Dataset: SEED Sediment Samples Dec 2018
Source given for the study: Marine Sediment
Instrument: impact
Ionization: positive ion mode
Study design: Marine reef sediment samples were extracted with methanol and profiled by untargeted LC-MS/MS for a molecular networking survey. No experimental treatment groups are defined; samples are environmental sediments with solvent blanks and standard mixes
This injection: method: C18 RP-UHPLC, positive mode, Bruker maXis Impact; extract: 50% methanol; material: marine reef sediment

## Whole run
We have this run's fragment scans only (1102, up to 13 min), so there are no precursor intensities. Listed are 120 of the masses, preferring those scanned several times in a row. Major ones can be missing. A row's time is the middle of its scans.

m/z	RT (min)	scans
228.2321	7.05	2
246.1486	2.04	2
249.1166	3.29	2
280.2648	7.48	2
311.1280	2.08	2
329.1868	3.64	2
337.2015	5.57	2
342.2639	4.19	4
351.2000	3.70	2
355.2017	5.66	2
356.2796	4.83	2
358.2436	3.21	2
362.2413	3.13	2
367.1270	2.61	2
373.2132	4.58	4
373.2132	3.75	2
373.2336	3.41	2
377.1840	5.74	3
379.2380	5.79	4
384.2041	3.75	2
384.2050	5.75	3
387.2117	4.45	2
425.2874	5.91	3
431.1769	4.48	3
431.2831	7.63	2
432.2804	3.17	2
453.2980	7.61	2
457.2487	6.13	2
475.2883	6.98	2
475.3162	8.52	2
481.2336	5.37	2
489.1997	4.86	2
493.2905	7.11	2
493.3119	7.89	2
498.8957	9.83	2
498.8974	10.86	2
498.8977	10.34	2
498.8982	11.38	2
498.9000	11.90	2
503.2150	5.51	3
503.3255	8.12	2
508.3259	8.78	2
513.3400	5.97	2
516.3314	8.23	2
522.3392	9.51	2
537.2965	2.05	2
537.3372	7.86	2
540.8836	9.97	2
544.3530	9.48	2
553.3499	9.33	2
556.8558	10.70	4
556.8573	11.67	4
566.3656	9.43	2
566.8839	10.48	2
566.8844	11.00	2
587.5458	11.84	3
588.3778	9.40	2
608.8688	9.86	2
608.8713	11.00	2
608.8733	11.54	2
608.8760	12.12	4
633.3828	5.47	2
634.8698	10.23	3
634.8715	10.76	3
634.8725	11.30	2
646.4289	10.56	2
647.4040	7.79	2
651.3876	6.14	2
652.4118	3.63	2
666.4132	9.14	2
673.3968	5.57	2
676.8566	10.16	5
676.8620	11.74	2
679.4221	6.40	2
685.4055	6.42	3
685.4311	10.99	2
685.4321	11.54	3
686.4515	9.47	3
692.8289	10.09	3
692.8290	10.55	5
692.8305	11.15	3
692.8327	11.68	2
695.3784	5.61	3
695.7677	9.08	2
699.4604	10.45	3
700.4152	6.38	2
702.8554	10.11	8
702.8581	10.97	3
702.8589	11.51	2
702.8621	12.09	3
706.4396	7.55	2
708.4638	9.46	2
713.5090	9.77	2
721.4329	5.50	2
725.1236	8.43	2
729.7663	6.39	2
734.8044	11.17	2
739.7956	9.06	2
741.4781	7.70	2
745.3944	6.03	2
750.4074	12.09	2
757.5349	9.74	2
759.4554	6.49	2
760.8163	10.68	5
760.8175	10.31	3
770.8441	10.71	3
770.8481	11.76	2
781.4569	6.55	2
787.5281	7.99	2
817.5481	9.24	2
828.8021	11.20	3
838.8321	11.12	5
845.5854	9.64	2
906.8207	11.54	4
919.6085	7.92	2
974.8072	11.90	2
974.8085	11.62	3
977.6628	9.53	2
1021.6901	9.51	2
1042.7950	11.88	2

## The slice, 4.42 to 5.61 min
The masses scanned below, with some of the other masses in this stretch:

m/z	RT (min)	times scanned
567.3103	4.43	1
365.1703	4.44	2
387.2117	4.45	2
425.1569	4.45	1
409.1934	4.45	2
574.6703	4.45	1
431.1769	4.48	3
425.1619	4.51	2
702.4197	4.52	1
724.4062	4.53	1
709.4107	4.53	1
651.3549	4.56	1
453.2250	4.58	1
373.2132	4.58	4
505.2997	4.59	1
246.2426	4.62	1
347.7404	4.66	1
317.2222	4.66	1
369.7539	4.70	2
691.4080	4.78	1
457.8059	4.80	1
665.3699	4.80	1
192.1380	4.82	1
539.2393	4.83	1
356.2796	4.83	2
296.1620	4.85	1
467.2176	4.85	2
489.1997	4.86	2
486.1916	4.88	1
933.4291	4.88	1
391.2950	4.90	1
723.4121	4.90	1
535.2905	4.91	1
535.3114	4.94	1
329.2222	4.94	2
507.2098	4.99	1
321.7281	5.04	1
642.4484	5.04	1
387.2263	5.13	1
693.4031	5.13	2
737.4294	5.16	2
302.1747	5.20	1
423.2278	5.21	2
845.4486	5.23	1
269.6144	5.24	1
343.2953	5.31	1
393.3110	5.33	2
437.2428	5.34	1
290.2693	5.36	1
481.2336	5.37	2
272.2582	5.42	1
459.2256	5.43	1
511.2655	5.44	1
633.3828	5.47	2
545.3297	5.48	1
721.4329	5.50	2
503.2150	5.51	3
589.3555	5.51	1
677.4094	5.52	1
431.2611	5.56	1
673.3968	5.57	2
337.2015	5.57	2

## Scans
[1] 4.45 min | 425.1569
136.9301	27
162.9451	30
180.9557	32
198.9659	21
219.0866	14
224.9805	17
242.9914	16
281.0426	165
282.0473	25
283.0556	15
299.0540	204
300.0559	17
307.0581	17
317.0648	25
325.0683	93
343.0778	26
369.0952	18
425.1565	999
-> The ion is C22H26NaO7+.
Peak formulas, by exact mass: m/z 219.0866 C9H15O6+; m/z 281.0426 C14H10NaO5+; m/z 299.0540 C16H11O6+; m/z 307.0581 C16H12NaO5+; m/z 317.0648 C16H13O7+; m/z 325.0683 C16H14NaO6+; m/z 343.0778 C16H16NaO7+ loss of C6H10; m/z 369.0952 C18H18NaO7+ loss of C4H8; m/z 425.1565 C22H26NaO7+ (precursor)

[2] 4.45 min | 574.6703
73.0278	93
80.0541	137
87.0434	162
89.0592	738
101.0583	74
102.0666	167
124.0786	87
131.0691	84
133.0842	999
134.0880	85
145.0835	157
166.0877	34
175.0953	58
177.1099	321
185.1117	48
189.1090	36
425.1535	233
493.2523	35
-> Low-mass fragments fit 89.0592 C4H9O2+, 87.0434 C4H7O2+, 73.0278 C3H5O2+. Commonly read as 89.0592 (polyethylene glycol unit), though other structures fit.

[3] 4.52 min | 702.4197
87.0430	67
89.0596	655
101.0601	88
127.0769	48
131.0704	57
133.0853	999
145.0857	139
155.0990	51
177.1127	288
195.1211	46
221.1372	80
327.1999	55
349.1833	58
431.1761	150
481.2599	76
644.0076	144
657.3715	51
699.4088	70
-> Low-mass fragments fit 145.0857 C7H13O3+, 131.0704 C6H11O3+, 101.0601 C5H9O2+, 89.0596 C4H9O2+. Commonly read as 89.0596 (polyethylene glycol unit), though other structures fit.

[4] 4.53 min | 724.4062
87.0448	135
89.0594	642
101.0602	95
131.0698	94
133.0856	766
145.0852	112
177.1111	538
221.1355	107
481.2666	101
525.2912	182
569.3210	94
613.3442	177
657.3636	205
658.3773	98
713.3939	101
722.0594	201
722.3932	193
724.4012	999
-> Low-mass fragments fit 133.0856 C6H13O3+, 131.0698 C6H11O3+, 101.0602 C5H9O2+, 89.0594 C4H9O2+. Commonly read as 133.0856 (polyethylene glycol unit), 89.0594 (polyethylene glycol unit), though other structures fit.

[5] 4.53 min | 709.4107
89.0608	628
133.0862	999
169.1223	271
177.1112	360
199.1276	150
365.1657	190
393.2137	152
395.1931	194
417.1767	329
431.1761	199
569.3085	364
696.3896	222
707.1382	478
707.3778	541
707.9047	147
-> Low-mass fragments fit 169.1223 C10H17O2+, 133.0862 C6H13O3+. Commonly read as 133.0862 (polyethylene glycol unit), though other structures fit.

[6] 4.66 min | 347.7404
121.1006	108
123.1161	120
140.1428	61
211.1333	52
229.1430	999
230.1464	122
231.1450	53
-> Low-mass fragments fit 140.1428 C9H18N+, 121.1006 C9H13+.

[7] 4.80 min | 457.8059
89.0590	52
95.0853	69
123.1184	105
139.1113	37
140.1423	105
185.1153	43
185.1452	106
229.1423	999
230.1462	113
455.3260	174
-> Low-mass fragments fit 95.0853 C7H11+, 89.0590 C4H9O2+.

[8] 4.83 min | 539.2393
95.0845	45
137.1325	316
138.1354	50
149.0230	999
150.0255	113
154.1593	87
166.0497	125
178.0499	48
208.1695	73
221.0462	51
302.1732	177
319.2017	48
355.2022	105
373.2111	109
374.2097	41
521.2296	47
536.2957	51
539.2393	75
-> Ion C29H35N2O8+, likely [M+H]+ of C29H34N2O8; structure open.
Peak formulas, by exact mass: m/z 95.0845 C7H11+; m/z 137.1325 C10H17+; m/z 149.0230 C8H5O3+; m/z 154.1593 C10H20N+; m/z 166.0497 C8H8NO3+; m/z 178.0499 C9H8NO3+; m/z 208.1695 C13H22NO+; m/z 319.2017 C18H27N2O3+; m/z 355.2022 C21H27N2O3+; m/z 373.2111 C21H29N2O4+; m/z 374.2097 C25H28NO2+; m/z 521.2296 C29H33N2O7+ loss of H2O; m/z 539.2393 C29H35N2O8+ (precursor)

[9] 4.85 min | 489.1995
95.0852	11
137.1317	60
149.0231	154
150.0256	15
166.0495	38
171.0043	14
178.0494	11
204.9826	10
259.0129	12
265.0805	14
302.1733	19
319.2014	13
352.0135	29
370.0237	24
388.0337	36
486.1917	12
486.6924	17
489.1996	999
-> Ion C26H30N2NaO6+, likely [M+Na]+ of C26H30N2O6; structure open. Another ion of the same compound would help confirm this.
Peak formulas, by exact mass: m/z 95.0852 C7H11+; m/z 137.1317 C10H17+; m/z 149.0231 C8H5O3+; m/z 166.0495 C8H8NO3+; m/z 178.0494 C9H8NO3+; m/z 302.1733 C16H25NNaO3+; m/z 319.2014 C18H27N2O3+

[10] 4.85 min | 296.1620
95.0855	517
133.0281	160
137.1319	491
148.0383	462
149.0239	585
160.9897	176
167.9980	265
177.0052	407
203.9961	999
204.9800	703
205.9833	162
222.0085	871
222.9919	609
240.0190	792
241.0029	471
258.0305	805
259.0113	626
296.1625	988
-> Low-mass fragments fit 137.1319 C10H17+, 95.0855 C7H11+.

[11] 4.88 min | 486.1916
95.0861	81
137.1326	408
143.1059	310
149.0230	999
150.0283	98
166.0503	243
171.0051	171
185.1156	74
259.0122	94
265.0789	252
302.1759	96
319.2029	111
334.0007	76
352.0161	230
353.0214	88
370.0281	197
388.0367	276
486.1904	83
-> Low-mass fragments fit 137.1326 C10H17+.

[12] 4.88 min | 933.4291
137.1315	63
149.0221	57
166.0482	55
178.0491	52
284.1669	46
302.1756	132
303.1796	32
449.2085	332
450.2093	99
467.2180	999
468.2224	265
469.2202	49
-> Elutes with scan 9, and the two masses fit one molecule, C26H30N2O6, as [M+Na]+ there and [2M+H]+ here. The ion is then C52H61N4O12+.
Peak formulas, by exact mass: m/z 137.1315 C10H17+; m/z 178.0491 C9H8NO3+; m/z 302.1756 C18H24NO3+; m/z 449.2085 C14H33N4O12+; m/z 467.2180 C26H31N2O6+

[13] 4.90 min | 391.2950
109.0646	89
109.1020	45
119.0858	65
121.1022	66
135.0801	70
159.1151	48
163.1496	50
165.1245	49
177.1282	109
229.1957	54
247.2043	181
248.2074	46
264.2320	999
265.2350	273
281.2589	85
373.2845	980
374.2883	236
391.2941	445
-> Mass differences fit H2O to 373.2845. Ranked ion formulas (unconfirmed): C23H39N2O3+, score 0.94. Top candidate: [M+H]+ of C23H38N2O3. Assuming C23H39N2O3+: peaks explained: 373.2845 C23H37N2O2+, 281.2589 C17H33N2O+, 264.2320 C17H30NO+, 229.1957 C17H25+, 135.0801 C9H11O+, 119.0858 C9H11+, 109.1020 C8H13+, 109.0646 C7H9O+.

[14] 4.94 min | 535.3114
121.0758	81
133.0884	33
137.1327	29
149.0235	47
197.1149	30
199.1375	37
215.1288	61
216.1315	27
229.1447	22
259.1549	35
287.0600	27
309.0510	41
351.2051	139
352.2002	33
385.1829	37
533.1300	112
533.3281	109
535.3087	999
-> Low-mass fragments fit 137.1327 C10H17+, 121.0758 C7H9N2+.

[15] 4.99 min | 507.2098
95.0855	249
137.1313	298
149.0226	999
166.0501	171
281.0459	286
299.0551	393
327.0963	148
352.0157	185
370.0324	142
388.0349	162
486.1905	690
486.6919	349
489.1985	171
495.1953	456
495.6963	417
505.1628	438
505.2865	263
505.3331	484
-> Mass differences fit H2O to 489.1985. Low-mass fragments fit 95.0855 C7H11+.

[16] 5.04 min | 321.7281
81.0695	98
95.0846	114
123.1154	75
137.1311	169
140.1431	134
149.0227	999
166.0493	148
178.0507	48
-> Low-mass fragments fit 81.0695 C6H9+.

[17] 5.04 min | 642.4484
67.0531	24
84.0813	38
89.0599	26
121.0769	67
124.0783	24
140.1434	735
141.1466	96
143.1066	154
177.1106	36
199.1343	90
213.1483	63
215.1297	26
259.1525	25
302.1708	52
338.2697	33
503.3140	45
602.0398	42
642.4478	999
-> Low-mass fragments fit 143.1066 C8H15O2+, 140.1434 C9H18N+, 84.0813 C5H10N+.

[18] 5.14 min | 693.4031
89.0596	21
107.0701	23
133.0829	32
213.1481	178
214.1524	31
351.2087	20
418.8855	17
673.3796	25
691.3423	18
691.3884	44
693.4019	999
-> Low-mass fragments fit 107.0701 C4H11O3+, 89.0596 C4H9O2+.

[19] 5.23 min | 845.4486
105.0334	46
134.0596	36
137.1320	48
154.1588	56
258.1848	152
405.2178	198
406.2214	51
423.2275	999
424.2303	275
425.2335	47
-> Ion formula probably C50H61N4O8+.
Peak formulas, by exact mass: m/z 105.0334 C7H5O+; m/z 137.1320 C10H17+; m/z 154.1588 C10H20N+; m/z 258.1848 C17H24NO+; m/z 405.2178 C25H29N2O3+; m/z 423.2275 C25H31N2O4+

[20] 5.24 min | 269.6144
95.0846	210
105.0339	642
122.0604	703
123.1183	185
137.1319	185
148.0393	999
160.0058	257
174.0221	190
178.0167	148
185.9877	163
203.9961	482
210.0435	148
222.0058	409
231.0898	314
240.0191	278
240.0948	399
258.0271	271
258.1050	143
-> Unassigned.

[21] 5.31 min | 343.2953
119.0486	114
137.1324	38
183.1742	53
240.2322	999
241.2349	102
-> The ion is C19H39N2O3+. Class: Carboxylic acids and derivatives.
Peak formulas, by exact mass: m/z 119.0486 C8H7O+; m/z 183.1742 C12H23O+; m/z 240.2322 C15H30NO+

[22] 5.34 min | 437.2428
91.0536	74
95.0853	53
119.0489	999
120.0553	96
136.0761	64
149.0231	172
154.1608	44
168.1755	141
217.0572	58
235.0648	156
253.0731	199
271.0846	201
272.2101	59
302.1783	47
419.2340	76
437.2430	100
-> Low-mass fragments fit 136.0761 C8H10NO+, 120.0553 C6H6N3+, 95.0853 C7H11+, 91.0536 C7H7+. Ranked ion formulas (unconfirmed): C26H33N2O4+, score 0.40.

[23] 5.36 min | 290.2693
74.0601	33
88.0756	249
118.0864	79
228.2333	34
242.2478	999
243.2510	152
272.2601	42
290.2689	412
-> Ion formula probably C16H36NO3+.
Peak formulas, by exact mass: m/z 88.0756 C4H10NO+; m/z 118.0864 C5H12NO2+; m/z 242.2478 C15H32NO+ loss of CH4O2; m/z 290.2689 C16H36NO3+ (precursor)
Possible structures for C16H36NO3 [M]+ (probability): dodecyl-hydroxy-bis(2-hydroxyethyl)azanium, CCCCCCCCCCCC[N+](O)(CCO)CCO 0.43; none of these 0.57

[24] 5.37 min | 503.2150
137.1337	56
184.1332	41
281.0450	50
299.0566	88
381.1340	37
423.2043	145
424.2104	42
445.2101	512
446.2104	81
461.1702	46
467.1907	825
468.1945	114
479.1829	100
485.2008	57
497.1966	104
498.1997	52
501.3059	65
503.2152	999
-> The ion is C27H32N2NaO6+. Another ion of the same compound would help confirm this.

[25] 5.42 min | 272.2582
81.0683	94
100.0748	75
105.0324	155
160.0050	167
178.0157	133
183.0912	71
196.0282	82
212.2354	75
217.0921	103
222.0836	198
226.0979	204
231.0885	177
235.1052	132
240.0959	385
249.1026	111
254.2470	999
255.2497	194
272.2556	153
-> Ion formula probably C16H34NO2+. This scan alone may not settle the call. Much of the strong signal is not assigned to this ion.

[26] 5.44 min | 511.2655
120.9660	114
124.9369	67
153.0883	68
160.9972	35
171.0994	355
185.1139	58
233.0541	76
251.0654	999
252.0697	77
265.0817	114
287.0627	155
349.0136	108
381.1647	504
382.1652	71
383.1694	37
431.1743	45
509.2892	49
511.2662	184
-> Ion formula probably C21H45NaO10P+.
Peak formulas, by exact mass: m/z 153.0883 C7H14NaO2+; m/z 171.0994 C7H16NaO3+; m/z 185.1139 C8H18NaO3+; m/z 233.0541 C7H15NaO5P+; m/z 251.0654 C7H17NaO6P+; m/z 265.0817 C8H19NaO6P+; m/z 381.1647 C14H31NaO8P+; m/z 511.2662 C21H45NaO10P+ (precursor)
Possible structures for C21H45O10P [M+Na]+ (probability): tris[3-(3-methoxypropoxy)propyl] phosphate, COCCCOCCCOP(=O)(OCCCOCCCOC)OCCCOCCCOC 0.08; tris[2-(2-propoxyethoxy)ethyl] phosphate, CCCOCCOCCOP(=O)(OCCOCCOCCC)OCCOCCOCCC 0.06; COCC(C)OCC(C)OP(=O)(OC(C)COC(C)COC)OC(C)COC(C)COC (in silico) 0.03; none of these 0.83

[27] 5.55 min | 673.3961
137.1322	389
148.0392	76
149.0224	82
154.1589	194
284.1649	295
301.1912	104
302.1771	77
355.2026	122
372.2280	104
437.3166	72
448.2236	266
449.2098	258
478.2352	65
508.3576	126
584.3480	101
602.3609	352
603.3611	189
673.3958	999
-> Ion formula probably C39H53N4O6+.
Peak formulas, by exact mass: m/z 137.1322 C10H17+; m/z 148.0392 C8H6NO2+; m/z 149.0224 C8H5O3+; m/z 154.1589 C10H20N+; m/z 284.1649 C18H22NO2+; m/z 301.1912 C18H25N2O2+; m/z 302.1771 C21H22N2+•; m/z 355.2026 C21H27N2O3+; m/z 372.2280 C21H30N3O3+; m/z 437.3166 C28H41N2O2+; m/z 448.2236 C26H30N3O4+; m/z 478.2352 C29H34O6+•; m/z 508.3576 C36H46NO+; m/z 584.3480 C36H46N3O4+ loss of C3H7NO2; m/z 673.3958 C39H53N4O6+ (precursor)

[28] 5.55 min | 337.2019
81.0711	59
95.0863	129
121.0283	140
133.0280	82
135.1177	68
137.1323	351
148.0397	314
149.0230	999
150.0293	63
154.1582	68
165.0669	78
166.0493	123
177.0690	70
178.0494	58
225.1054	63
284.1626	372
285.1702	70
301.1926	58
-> Low-mass fragments fit 137.1323 C10H17+. Ranked ion formulas (unconfirmed): C19H29O5+, score 0.23.

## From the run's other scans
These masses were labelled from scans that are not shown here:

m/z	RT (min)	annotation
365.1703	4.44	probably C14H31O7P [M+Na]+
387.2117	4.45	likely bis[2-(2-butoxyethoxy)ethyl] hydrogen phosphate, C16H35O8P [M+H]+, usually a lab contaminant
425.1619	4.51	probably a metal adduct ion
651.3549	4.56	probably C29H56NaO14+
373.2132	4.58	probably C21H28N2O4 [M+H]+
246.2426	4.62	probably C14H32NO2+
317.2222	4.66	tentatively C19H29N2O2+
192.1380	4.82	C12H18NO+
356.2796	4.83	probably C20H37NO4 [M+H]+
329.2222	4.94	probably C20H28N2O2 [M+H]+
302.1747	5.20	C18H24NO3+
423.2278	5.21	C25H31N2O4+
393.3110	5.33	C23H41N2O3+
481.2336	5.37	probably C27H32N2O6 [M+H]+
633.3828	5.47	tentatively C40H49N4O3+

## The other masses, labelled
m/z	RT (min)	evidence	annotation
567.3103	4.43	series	likely a PEG-type polymer or detergent, in a series 44.026 Da apart in neutral mass
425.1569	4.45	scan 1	C22H26NaO7+
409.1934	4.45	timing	probably [M+Na]+ of the molecule that gives 387.2117 (C16H35O8P), usually a lab contaminant
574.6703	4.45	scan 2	no label
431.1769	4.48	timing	probably [M+2Na-H]+ of the molecule that gives 387.2117 (C16H35O8P), usually a lab contaminant
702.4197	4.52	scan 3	no label
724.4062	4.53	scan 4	no label
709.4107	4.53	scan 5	no label
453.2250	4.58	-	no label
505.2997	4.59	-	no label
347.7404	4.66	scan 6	no label
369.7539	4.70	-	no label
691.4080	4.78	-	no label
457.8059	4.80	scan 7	no label
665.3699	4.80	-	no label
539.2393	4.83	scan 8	probably C29H34N2O8 [M+H]+
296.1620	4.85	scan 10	no label
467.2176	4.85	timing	probably [M+H]+ of the molecule that gives 489.1997 (C26H30N2O6)
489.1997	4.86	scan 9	probably C26H30N2O6 [M+Na]+
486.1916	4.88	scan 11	no label
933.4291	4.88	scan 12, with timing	probably [2M+H]+ of the molecule that gives 489.1997 (C26H30N2O6)
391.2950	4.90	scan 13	no label
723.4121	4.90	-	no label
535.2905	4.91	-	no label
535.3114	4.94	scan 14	no label
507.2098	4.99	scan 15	no label
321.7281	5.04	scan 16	no label
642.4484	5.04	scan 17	no label
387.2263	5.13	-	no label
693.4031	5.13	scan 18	no label
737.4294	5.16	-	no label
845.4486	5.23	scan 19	tentatively C50H61N4O8+
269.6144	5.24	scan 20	no label
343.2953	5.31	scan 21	C19H39N2O3+
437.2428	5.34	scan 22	no label
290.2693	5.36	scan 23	tentatively C16H36NO3+
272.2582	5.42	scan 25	tentatively C16H34NO2+ (the spectrum may be mixed)
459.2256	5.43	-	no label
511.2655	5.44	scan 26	tentatively C21H45NaO10P+
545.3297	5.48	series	likely a PEG-type polymer or detergent, in a series 44.026 Da apart in neutral mass
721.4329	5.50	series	likely a PEG-type polymer or detergent, in a series 44.026 Da apart in neutral mass
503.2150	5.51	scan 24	probably C27H32N2NaO6+
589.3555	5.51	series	likely a PEG-type polymer or detergent, in a series 44.026 Da apart in neutral mass
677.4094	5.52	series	likely a PEG-type polymer or detergent, in a series 44.026 Da apart in neutral mass
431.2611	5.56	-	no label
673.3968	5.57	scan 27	tentatively C39H53N4O6+
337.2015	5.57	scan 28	no label

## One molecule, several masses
- At 4.45 min, 3 masses probably come from one molecule, likely bis[2-(2-butoxyethoxy)ethyl] hydrogen phosphate (C16H35O8P), usually a lab contaminant: 387.2117 [M+H]+, 409.1934 [M+Na]+ and 431.1769 [M+2Na-H]+.
- At 4.86 min, 3 masses probably come from one molecule, C26H30N2O6: 489.1997 [M+Na]+, 467.2176 [M+H]+ and 933.4291 [2M+H]+.